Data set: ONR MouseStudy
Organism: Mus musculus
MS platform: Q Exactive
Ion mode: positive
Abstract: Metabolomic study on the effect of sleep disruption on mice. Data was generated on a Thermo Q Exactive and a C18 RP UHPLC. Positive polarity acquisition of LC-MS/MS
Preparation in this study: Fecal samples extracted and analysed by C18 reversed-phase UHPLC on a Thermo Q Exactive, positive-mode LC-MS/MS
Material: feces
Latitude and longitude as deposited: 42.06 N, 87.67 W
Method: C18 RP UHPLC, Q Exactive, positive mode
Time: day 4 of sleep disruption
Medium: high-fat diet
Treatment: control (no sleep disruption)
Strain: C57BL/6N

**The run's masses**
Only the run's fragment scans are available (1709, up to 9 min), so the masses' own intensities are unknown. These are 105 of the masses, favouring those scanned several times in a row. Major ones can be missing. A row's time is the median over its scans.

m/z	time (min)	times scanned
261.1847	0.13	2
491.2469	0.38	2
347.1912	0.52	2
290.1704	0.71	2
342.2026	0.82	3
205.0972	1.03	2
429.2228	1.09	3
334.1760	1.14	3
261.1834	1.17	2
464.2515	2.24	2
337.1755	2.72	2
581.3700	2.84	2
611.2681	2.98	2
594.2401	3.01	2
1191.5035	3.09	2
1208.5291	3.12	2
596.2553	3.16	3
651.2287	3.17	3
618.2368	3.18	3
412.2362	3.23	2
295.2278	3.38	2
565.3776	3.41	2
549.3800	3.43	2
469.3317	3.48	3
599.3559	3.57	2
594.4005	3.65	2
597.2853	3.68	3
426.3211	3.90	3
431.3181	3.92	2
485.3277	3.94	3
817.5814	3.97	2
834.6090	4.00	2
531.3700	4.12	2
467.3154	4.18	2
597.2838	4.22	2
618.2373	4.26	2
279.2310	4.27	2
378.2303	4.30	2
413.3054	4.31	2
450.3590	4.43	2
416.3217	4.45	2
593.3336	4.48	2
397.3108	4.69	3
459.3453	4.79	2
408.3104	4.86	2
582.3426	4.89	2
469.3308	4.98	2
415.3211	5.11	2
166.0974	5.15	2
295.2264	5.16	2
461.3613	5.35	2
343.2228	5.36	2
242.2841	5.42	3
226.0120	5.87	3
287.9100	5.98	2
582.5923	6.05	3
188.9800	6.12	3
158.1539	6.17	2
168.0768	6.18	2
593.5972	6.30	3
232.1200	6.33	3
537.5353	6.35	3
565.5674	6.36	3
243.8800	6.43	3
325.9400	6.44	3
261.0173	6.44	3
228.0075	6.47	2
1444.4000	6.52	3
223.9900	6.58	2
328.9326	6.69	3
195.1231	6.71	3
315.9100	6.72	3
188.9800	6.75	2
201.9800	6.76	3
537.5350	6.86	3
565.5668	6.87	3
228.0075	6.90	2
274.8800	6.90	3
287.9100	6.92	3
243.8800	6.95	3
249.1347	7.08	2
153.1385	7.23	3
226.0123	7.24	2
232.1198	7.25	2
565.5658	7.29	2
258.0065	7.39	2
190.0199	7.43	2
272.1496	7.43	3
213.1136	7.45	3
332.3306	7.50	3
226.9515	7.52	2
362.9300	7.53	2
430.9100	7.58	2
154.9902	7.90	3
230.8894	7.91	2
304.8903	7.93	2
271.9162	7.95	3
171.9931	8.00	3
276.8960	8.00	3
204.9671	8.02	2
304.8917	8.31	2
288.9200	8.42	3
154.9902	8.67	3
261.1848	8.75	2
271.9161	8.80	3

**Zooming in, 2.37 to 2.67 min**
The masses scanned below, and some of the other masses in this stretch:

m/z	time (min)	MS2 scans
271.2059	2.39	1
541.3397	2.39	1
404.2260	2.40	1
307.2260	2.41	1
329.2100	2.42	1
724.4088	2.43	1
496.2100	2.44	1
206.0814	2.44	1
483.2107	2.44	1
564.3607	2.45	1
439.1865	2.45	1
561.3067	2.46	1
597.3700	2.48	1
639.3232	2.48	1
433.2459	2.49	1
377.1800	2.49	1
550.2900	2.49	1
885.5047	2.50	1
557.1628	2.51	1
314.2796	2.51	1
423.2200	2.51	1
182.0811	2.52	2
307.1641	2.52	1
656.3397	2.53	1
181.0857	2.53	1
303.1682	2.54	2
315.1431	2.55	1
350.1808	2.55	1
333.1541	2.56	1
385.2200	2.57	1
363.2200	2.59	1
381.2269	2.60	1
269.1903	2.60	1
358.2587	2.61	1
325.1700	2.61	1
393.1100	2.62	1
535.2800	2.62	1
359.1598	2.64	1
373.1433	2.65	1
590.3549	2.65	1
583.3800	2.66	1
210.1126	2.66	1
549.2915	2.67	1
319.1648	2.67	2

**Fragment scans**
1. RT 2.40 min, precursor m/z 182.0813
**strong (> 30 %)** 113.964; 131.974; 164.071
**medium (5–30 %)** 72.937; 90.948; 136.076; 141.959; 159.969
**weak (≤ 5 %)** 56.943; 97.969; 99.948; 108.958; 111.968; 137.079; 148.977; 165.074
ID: Tentative composition C9H12NO3+. Some main peaks are unassigned, so the spectrum may be mixed.

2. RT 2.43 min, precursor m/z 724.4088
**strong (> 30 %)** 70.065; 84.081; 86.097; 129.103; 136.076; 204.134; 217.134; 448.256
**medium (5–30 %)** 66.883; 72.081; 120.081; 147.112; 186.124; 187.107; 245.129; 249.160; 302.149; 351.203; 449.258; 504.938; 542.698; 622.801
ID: Fragments with one fitting formula: 147.112 C6H15N2O2+, 120.081 C8H10N+, 86.097 C5H12N+, 84.081 C5H10N+, 72.081 C4H10N+, 70.065 C4H8N+.

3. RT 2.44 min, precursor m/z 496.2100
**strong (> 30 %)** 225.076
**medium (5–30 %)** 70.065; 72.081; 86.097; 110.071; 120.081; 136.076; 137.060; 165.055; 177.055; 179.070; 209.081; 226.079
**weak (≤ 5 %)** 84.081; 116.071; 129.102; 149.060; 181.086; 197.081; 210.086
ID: Fragments with one fitting formula: 120.081 C8H10N+, 86.097 C5H12N+, 72.081 C4H10N+, 70.065 C4H8N+. Tentative formulas, best first: C31H30NO5+, score 0.22.

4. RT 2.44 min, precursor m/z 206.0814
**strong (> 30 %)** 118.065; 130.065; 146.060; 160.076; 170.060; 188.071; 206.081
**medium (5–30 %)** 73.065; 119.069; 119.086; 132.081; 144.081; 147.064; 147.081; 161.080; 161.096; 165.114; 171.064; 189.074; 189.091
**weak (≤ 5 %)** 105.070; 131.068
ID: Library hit: Indolelactic acid; C11H11NO3; [M+H]+; O=C(O)C(O)Cc1c[nH]c2ccccc12.
Peak formulas, by exact mass: 118.065 C8H8N+ (piece *c1c[nH]c2ccccc12) | 130.065 C9H8N+ indolylmethyl (quinolinium) | 132.081 C9H10N+ (piece *Cc1c[nH]c2ccccc12) | 144.081 C10H10N+ loss of CH2O3 | 146.060 C9H8NO+ loss of C2H4O2 | 160.076 C10H10NO+ loss of CH2O2 | 170.060 C11H8NO+ loss of 2 H2O | 188.071 C11H10NO2+ loss of H2O | 206.081 C11H12NO3+ precursor

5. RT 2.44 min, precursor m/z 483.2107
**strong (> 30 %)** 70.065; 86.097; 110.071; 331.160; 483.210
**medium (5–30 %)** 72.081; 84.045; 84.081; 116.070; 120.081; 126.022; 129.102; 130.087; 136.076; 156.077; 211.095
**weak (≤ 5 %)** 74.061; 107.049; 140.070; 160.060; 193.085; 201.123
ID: Fragments with one fitting formula: 120.081 C8H10N+, 116.070 C5H10NO2+, 86.097 C5H12N+, 84.081 C5H10N+, 84.045 C4H6NO+, 74.061 C3H8NO+, 72.081 C4H10N+, 70.065 C4H8N+.

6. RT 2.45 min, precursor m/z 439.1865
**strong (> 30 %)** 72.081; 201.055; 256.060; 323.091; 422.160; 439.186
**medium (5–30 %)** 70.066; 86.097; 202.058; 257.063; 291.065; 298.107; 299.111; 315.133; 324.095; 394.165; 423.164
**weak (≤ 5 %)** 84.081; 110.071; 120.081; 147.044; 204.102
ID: C24H27N2O6+; most likely C24H26N2O6 as [M+H]+. No structure assigned.
Peak formulas, by exact mass: 70.066 C4H8N+ | 72.081 C4H10N+ | 84.081 C5H10N+ | 86.097 C5H12N+ | 120.081 C8H10N+ | 147.044 C9H7O2+ | 201.055 C12H9O3+ | 204.102 C12H14NO2+ | 256.060 C14H10NO4+ | 291.065 C18H11O4+ | 298.107 C17H16NO4+ | 315.133 C17H19N2O4+ | 323.091 C19H15O5+ | 394.165 C23H24NO5+ loss of CH3NO | 422.160 C24H24NO6+ loss of NH3 | 439.186 C24H27N2O6+ precursor

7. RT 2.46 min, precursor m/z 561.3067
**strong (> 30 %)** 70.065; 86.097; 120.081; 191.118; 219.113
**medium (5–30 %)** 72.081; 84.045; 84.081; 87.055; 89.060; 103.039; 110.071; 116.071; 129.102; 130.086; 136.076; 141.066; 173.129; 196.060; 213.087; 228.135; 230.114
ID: C27H41N6O7+; most likely C27H40N6O7 as [M+H]+. No structure assigned. Class: Polypeptides.
Peak formulas, by exact mass: 70.065 C4H8N+ | 72.081 C4H10N+ | 84.045 C4H6NO+ | 84.081 C5H10N+ | 86.097 C5H12N+ | 87.055 C3H7N2O+ | 103.039 C4H7O3+ | 110.071 C5H8N3+ | 116.071 C5H10NO2+ | 120.081 C8H10N+ | 129.102 C6H13N2O+ | 130.086 C6H12NO2+ | 136.076 C8H10NO+ | 141.066 C6H9N2O2+ | 173.129 C8H17N2O2+ | 191.118 C11H15N2O+ | 196.060 C9H10NO4+ | 213.087 C9H13N2O4+ | 219.113 C12H15N2O2+ | 228.135 C10H18N3O3+ | 230.114 C9H16N3O4+

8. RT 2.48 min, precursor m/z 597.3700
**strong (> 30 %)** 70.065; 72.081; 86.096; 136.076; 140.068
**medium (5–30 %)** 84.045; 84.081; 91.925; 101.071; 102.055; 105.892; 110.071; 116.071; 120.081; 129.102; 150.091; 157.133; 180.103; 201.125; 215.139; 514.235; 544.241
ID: Fragments with one fitting formula: 120.081 C8H10N+, 116.071 C5H10NO2+, 102.055 C4H8NO2+, 101.071 C4H9N2O+, 86.096 C5H12N+, 84.081 C5H10N+, 84.045 C4H6NO+, 72.081 C4H10N+, 70.065 C4H8N+.

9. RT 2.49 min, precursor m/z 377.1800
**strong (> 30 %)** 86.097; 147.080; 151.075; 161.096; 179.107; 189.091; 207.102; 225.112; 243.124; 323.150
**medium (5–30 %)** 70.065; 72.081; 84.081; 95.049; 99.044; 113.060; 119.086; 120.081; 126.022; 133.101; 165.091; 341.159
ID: Possibly a dimer of the ion at 189.091. Precursor loses 2 H2O to 341.159, 3 H2O to 323.150. Fragments with one fitting formula: 133.101 C10H13+, 120.081 C8H10N+, 119.086 C9H11+, 86.097 C5H12N+, 84.081 C5H10N+, 72.081 C4H10N+, 70.065 C4H8N+.

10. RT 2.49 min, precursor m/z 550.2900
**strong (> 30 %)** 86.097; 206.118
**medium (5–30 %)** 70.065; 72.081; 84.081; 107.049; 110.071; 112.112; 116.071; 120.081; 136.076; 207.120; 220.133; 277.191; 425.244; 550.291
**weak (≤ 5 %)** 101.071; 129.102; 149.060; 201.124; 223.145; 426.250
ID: Fragments with one fitting formula: 120.081 C8H10N+, 116.071 C5H10NO2+, 112.112 C7H14N+, 86.097 C5H12N+, 84.081 C5H10N+, 72.081 C4H10N+, 70.065 C4H8N+.

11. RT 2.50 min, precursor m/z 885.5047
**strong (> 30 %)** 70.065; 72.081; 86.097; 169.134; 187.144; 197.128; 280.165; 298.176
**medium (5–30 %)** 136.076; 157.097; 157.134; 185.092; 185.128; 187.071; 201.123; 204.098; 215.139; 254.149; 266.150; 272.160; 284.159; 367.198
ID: Fragments with one fitting formula: 86.097 C5H12N+, 72.081 C4H10N+, 70.065 C4H8N+.

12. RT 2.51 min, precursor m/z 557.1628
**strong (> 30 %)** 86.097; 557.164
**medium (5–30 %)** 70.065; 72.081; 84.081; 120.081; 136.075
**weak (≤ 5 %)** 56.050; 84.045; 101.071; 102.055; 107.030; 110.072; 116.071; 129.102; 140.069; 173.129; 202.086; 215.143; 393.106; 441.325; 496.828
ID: Fragments with one fitting formula: 120.081 C8H10N+, 116.071 C5H10NO2+, 102.055 C4H8NO2+, 101.071 C4H9N2O+, 86.097 C5H12N+, 84.081 C5H10N+, 84.045 C4H6NO+, 72.081 C4H10N+, 70.065 C4H8N+. Tentative formulas, best first: C23H29N2O14+, score 0.09.

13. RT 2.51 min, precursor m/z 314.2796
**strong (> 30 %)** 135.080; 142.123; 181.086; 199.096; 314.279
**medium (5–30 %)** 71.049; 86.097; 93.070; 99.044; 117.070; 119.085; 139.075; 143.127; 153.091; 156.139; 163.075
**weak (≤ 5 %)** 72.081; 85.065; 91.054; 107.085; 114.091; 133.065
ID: Fragments with one fitting formula: 93.070 C7H9+, 86.097 C5H12N+.

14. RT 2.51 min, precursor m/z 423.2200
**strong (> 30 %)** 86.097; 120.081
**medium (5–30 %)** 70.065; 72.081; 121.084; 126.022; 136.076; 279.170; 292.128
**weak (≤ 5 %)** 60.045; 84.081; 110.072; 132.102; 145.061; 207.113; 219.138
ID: Tentative composition C20H31N4O6+. A better scan would help confirm this.
Peak formulas, by exact mass: 70.065 C4H8N+ | 72.081 C4H10N+ | 86.097 C5H12N+ | 110.072 C5H8N3+ | 120.081 C8H10N+ | 136.076 C8H10NO+ | 207.113 C11H15N2O2+ | 279.170 C15H23N2O3+ | 292.128 C14H18N3O4+

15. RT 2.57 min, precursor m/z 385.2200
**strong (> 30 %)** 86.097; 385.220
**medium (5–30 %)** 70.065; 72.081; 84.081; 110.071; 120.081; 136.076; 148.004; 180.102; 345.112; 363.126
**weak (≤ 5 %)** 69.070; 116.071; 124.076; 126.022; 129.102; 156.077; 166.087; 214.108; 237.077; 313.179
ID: Fragments with one fitting formula: 120.081 C8H10N+, 116.071 C5H10NO2+, 86.097 C5H12N+, 84.081 C5H10N+, 72.081 C4H10N+, 70.065 C4H8N+, 69.070 C5H9+.

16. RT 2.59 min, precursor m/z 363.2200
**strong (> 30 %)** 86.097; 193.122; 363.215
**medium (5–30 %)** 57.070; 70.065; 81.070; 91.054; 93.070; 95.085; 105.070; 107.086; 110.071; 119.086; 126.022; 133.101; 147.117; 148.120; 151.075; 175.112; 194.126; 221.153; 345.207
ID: Fragments with one fitting formula: 147.117 C11H15+, 133.101 C10H13+, 119.086 C9H11+, 107.086 C8H11+, 105.070 C8H9+, 95.085 C7H11+, 93.070 C7H9+, 91.054 C7H7+, 86.097 C5H12N+, 81.070 C6H9+, 70.065 C4H8N+, 57.070 C4H9+. Tentative formulas, best first: C21H32ClN2O+, score 0.16.

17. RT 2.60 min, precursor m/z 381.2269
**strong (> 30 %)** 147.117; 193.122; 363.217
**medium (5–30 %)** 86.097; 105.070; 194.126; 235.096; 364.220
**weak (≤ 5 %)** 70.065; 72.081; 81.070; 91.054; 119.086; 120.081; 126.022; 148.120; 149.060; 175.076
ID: Precursor loses H2O to 363.217. Fragments with one fitting formula: 147.117 C11H15+, 105.070 C8H9+, 86.097 C5H12N+. Tentative formulas, best first: C22H29N4O2+, score 0.15.

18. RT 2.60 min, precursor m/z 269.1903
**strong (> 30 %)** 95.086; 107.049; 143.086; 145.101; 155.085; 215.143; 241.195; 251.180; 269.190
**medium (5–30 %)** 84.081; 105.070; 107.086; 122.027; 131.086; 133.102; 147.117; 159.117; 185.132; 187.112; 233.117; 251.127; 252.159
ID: Precursor loses H2O to 251.180, CO to 241.195. Fragments with one fitting formula: 159.117 C12H15+, 155.085 C12H11+, 147.117 C11H15+, 145.101 C11H13+, 143.086 C11H11+, 133.102 C10H13+, 131.086 C10H11+, 107.086 C8H11+, 105.070 C8H9+, 95.086 C7H11+.

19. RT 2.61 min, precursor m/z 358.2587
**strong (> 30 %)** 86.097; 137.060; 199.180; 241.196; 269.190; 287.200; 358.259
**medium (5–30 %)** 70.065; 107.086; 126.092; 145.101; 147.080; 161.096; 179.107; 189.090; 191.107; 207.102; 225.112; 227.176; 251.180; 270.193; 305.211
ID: Fragments with one fitting formula: 145.101 C11H13+, 107.086 C8H11+, 86.097 C5H12N+, 70.065 C4H8N+. Tentative formulas, best first: C19H36NO5+, score 0.26.

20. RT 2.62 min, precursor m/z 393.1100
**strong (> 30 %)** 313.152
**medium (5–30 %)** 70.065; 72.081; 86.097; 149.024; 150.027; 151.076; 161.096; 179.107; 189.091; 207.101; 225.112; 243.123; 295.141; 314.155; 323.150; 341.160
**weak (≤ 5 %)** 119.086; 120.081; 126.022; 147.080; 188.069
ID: Precursor loses SO3 to 313.152. Fragments with one fitting formula: 86.097 C5H12N+, 72.081 C4H10N+, 70.065 C4H8N+.

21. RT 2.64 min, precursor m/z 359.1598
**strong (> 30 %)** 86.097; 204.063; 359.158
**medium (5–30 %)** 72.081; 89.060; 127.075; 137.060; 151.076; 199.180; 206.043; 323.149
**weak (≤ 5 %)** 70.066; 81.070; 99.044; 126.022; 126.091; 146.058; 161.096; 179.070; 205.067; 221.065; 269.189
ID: Tentative composition C17H24N2NaO5+. A better scan would help confirm this.
Peak formulas, by exact mass: 70.066 C4H8N+ | 72.081 C4H10N+ | 81.070 C6H9+ | 86.097 C5H12N+ | 99.044 C5H7O2+ | 126.091 C7H12NO+ | 127.075 C7H11O2+ | 137.060 C8H9O2+ | 146.058 C7H9NNaO+ | 151.076 C9H11O2+ | 161.096 C11H13O+ | 179.070 C10H11O3+ | 204.063 C9H11NNaO3+ | 206.043 C8H9NNaO4+ | 359.158 C17H24N2NaO5+ precursor

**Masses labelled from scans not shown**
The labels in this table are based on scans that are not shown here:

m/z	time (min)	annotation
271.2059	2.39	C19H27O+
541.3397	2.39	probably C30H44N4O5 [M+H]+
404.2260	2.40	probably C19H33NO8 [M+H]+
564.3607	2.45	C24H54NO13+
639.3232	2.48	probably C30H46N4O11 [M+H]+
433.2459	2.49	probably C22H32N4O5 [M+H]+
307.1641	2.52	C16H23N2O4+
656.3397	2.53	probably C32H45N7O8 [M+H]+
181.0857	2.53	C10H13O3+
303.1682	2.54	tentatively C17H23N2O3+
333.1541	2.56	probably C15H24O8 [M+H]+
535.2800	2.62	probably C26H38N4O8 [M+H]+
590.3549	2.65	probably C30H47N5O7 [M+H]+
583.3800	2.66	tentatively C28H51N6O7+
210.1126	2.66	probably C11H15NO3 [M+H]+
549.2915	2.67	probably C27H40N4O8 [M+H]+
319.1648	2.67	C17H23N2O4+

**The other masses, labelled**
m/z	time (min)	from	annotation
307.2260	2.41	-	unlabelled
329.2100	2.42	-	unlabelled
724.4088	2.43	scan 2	unlabelled
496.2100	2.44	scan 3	unlabelled
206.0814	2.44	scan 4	putatively Indolelactic acid, C11H11NO3 [M+H]+
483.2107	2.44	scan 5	unlabelled
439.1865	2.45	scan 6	probably C24H26N2O6 [M+H]+
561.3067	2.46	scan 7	probably C27H40N6O7 [M+H]+
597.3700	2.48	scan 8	unlabelled
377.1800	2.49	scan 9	unlabelled
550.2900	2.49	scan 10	unlabelled
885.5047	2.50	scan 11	unlabelled
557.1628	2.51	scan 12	unlabelled
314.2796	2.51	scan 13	unlabelled
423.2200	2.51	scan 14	tentatively C20H31N4O6+
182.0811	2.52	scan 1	tentatively C9H12NO3+ (the spectrum may be mixed)
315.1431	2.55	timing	probably [M+H-H2O]+ of the molecule that gives 333.1541 (C15H24O8)
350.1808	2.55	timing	probably [M+NH4]+ of the molecule that gives 333.1541 (C15H24O8)
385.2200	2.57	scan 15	unlabelled
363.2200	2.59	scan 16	unlabelled
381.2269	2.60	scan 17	unlabelled
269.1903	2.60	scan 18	unlabelled
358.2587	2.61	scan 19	unlabelled
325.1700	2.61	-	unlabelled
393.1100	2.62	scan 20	unlabelled
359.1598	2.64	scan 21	tentatively C17H24N2NaO5+
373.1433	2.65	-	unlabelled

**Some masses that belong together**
- At 2.56 min, 3 masses probably come from one molecule, C15H24O8: 333.1541 [M+H]+, 350.1808 [M+NH4]+ and 315.1431 [M+H-H2O]+.